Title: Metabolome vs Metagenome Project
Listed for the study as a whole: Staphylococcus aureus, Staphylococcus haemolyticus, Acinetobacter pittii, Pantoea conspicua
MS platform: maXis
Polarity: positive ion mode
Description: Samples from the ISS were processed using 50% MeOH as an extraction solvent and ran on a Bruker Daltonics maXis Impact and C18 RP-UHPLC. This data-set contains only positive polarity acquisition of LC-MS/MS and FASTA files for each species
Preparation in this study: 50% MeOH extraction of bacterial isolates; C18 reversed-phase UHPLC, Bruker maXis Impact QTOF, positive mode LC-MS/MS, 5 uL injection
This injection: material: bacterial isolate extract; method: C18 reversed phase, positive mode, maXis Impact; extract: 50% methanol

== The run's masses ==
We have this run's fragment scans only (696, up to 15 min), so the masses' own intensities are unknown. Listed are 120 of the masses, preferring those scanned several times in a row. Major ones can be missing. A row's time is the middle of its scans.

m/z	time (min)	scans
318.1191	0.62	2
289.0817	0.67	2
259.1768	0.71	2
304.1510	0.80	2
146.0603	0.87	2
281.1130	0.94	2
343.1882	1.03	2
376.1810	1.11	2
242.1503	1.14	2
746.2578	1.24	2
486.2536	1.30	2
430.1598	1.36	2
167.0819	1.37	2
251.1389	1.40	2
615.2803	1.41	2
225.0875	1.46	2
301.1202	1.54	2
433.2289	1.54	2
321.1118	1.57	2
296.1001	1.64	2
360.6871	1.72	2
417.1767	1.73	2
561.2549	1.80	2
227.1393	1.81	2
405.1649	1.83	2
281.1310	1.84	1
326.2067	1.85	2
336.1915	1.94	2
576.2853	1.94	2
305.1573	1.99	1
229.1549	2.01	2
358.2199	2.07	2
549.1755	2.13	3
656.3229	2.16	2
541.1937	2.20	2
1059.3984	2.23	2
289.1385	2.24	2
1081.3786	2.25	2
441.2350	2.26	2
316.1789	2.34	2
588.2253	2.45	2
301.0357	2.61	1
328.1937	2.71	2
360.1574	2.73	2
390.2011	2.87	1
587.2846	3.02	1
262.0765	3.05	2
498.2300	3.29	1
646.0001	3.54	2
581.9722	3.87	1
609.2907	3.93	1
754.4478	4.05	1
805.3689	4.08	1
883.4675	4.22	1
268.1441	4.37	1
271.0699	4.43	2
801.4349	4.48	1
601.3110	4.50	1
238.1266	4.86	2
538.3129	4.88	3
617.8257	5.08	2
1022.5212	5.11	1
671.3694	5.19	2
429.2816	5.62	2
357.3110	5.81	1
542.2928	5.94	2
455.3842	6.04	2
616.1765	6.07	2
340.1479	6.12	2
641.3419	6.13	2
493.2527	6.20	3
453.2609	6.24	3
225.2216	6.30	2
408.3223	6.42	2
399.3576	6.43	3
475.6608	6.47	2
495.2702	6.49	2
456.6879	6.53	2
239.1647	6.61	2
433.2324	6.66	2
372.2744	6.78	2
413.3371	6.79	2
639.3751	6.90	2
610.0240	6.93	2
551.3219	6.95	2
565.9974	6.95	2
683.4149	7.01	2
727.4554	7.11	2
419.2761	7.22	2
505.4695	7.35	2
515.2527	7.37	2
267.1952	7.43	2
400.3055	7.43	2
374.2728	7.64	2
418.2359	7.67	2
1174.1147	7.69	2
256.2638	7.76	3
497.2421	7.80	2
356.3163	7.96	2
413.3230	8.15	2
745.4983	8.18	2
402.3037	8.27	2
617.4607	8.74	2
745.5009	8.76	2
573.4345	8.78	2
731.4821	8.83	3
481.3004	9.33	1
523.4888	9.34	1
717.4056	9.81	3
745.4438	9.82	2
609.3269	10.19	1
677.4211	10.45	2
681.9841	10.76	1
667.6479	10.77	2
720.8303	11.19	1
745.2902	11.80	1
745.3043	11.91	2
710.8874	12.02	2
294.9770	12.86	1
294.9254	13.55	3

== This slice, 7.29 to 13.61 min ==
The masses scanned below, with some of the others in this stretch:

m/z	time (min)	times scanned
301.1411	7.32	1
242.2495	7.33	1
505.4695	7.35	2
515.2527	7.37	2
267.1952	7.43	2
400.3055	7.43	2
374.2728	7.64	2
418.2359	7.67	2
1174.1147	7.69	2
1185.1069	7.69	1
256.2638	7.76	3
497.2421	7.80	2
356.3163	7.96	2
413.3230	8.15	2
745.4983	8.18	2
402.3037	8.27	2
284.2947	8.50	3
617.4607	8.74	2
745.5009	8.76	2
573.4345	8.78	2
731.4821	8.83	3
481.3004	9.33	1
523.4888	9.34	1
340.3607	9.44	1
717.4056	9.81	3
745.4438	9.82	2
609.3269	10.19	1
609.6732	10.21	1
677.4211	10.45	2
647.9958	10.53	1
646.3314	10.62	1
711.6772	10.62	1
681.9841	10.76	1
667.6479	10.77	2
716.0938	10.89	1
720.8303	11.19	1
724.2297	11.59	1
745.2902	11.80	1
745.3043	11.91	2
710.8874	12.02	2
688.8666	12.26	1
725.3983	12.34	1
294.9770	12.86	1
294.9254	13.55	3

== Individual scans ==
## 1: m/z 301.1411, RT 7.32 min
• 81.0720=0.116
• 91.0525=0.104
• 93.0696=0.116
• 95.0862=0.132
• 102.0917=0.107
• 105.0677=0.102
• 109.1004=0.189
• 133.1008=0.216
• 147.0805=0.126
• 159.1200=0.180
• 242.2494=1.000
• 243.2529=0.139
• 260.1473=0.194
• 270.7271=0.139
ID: Best ion formula, uncertain: C16H22NaO4+. Much of the strong signal is not assigned to this ion.

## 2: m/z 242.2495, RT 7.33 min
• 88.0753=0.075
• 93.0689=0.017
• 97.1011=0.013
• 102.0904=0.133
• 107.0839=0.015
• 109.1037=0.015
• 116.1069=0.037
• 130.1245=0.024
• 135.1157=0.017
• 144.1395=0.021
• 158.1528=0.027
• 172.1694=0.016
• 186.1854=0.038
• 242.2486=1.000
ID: C15H32NO+; most likely C15H31NO as [M+H]+. No structure assigned.
Peak assignments:
  242.2486: precursor
  186.1854: C11H24NO+ (loss of C4H8)
  172.1694: C10H22NO+ (loss of C5H10)
  158.1528: C9H20NO+ (loss of C6H12)
  116.1069: C6H14NO+
  102.0904: C5H12NO+
  97.1011: C7H13+
  93.0689: C7H9+
  88.0753: C4H10NO+

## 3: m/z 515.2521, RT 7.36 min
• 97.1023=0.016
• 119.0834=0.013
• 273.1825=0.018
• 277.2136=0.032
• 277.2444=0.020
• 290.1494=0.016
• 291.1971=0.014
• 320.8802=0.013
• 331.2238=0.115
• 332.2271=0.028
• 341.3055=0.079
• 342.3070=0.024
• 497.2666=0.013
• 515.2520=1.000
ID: Best ion formula, uncertain: C22H43O11S+. The call may need more than this one scan.

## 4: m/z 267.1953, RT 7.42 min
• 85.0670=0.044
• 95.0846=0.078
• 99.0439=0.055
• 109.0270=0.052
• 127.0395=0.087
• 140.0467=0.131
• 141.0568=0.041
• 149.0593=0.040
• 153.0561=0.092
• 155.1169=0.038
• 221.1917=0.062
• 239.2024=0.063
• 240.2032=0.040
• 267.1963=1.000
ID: Best ion formula, uncertain: C16H27O3+.

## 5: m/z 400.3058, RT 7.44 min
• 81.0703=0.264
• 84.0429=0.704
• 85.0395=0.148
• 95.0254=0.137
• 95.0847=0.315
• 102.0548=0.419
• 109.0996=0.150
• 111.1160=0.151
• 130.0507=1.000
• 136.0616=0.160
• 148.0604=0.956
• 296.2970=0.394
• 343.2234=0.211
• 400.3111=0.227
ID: The ion is C22H42NO5+.

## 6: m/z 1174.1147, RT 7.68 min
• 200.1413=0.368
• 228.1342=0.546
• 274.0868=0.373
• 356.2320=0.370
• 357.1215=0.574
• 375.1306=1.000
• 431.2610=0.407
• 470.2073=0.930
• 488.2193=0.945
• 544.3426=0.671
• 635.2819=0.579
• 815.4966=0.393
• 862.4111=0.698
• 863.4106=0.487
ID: No confident formula. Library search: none.

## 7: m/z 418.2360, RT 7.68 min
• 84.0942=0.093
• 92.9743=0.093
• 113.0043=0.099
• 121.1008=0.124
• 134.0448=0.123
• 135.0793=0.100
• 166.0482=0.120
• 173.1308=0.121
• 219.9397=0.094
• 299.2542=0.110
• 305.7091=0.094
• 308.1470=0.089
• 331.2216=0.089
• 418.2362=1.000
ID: Best ion formula, uncertain: C25H33NNaO3+. Another ion of the same compound would help confirm this.

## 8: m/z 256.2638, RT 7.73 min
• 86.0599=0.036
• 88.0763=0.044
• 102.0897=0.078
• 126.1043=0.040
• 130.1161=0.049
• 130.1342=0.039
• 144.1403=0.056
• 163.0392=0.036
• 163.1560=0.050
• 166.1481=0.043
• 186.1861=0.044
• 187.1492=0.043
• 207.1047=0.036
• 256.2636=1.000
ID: Best ion formula, uncertain: C16H34NO+.

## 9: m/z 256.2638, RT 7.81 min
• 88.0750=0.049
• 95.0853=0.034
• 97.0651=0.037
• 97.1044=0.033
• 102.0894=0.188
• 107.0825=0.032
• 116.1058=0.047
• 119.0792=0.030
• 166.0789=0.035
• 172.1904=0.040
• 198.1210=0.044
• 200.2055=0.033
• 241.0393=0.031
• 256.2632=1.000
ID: Best ion formula, uncertain: C16H34NO+.

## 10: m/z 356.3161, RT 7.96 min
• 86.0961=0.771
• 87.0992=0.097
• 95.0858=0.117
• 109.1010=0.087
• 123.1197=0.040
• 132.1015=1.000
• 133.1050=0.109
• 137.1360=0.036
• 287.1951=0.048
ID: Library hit: CCCCCCCCCCCCCCC(=O)NC(CC(C)C)C(=O)O; C21H41NO3; [M+H]+. Chain isomers are possible.
Peak assignments:
  132.1015: C6H14NO2+
  109.1010: C8H13+
  95.0858: C7H11+
  86.0961: C5H12N+

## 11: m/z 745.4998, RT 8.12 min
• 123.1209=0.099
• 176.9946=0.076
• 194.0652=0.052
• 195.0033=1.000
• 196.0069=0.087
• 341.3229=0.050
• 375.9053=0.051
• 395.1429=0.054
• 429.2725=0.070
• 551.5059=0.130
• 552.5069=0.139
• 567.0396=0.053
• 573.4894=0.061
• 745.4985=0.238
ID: C38H75NaO10P+; most likely C38H75O10P as [M+Na]+. No structure assigned. Class: Glycerophospholipids.
Peak assignments:
  745.4985: precursor
  573.4894: C37H65O4+
  551.5059: C35H67O4+
  429.2725: C21H43NaO5P+
  195.0033: C3H9NaO6P+

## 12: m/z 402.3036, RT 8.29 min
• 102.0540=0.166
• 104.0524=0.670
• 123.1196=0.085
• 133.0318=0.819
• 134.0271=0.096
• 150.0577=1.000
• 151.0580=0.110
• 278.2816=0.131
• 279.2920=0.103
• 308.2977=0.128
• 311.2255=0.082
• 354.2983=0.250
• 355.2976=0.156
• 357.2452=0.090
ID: C22H44NO3S+; most likely C22H43NO3S as [M+H]+. No structure assigned.
Peak assignments:
  357.2452: C20H37O3S+ (loss of C2H7N)
  354.2983: C21H40NO3+ (loss of CH4S)
  151.0580: C9H11S+
  150.0577: C5H12NO2S+
  134.0271: C4H8NO2S+
  133.0318: C5H9O2S+
  104.0524: C4H10NS+
  102.0540: C4H8NO2+

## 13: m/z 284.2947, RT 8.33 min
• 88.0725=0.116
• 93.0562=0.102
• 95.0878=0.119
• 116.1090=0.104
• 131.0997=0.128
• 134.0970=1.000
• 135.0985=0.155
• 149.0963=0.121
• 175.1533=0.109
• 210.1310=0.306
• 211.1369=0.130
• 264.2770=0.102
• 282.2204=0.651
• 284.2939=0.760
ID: Best ion formula, uncertain: C18H38NO+.

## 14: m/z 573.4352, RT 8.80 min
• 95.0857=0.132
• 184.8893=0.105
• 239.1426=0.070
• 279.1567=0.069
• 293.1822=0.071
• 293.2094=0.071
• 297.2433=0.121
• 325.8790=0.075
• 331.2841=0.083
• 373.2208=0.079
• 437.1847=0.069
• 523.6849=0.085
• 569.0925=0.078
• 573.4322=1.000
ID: Best ion formula, uncertain: C32H61O8+.

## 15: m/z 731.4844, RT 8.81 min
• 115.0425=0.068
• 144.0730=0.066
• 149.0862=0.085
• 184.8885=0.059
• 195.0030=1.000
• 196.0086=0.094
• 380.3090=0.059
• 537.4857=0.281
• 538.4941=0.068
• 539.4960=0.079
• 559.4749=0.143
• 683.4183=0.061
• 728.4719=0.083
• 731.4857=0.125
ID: Best ion formula, uncertain: C37H73NaO10P+.
Peak assignments:
  731.4857: precursor
  559.4749: C36H63O4+
  195.0030: C3H9NaO6P+

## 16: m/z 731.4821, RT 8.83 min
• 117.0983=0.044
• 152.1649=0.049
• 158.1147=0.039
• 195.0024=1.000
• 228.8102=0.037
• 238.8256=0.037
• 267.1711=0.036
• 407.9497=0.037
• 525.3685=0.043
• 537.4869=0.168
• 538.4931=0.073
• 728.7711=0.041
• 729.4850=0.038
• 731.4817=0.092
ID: C37H73NaO10P+; most likely C37H73O10P as [M+Na]+. No structure assigned. Class: Glycerophospholipids.
Peak assignments:
  731.4817: precursor
  525.3685: C28H55NaO5P+
  195.0024: C3H9NaO6P+

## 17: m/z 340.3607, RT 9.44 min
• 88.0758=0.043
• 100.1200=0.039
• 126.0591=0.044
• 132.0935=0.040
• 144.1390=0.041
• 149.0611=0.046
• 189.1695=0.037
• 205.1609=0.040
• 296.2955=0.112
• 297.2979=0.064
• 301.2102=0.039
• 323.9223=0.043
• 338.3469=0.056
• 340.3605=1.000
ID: Small ions: 88.0758 C4H10NO+. No confident formula. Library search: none.

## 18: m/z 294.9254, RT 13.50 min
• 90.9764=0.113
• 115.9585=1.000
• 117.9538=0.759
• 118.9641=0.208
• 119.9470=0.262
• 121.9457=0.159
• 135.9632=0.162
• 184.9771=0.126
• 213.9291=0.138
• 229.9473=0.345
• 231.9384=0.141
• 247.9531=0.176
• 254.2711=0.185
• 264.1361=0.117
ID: Likely inorganic or metal-containing ion.

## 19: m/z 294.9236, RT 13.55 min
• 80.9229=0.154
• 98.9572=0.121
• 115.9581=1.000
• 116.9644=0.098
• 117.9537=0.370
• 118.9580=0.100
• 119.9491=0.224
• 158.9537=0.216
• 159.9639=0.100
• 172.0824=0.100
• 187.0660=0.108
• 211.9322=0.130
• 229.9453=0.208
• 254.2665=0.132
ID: Likely inorganic or metal-containing ion.

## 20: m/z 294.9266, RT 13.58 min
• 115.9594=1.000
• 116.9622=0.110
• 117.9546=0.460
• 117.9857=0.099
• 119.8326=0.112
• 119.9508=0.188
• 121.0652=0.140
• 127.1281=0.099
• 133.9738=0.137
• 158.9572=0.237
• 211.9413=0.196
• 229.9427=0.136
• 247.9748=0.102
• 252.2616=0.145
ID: Likely inorganic or metal-containing ion.

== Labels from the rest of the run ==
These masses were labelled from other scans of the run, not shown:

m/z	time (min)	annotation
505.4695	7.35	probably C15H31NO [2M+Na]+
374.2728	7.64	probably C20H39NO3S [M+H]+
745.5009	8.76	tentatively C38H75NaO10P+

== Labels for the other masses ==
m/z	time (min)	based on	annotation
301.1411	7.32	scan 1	tentatively C16H22NaO4+ (the spectrum may be mixed)
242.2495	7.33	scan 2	probably C15H31NO [M+H]+
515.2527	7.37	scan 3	tentatively C22H43O11S+
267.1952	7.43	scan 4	tentatively C16H27O3+
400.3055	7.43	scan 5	probably C22H42NO5+
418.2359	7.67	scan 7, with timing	tentatively C25H33NNaO3+, though it may just be [M+2Na-H]+ of the molecule that gives 374.2728 (C20H39NO3S)
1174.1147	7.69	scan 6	no label
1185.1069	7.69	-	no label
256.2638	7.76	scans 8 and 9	tentatively C16H34NO+
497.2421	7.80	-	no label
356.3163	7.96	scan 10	putatively CCCCCCCCCCCCCCC(=O)NC(CC(C)C)C(=O)O or an isomer, C21H41NO3 [M+H]+
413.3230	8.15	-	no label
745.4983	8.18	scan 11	probably C38H75O10P [M+Na]+
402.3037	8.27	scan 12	probably C22H43NO3S [M+H]+
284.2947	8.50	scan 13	tentatively C18H38NO+
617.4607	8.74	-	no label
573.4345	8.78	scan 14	tentatively C32H61O8+
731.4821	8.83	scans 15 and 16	probably C37H73O10P [M+Na]+
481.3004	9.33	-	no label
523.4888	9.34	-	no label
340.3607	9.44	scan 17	no label
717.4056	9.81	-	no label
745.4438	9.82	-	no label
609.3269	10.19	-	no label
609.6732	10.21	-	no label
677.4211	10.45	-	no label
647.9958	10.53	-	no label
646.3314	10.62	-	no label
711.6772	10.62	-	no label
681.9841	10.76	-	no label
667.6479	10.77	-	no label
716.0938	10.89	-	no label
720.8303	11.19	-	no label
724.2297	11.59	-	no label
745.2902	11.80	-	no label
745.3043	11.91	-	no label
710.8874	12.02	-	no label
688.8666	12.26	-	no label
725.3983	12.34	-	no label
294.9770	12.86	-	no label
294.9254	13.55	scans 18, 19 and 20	probably an inorganic or metal-containing ion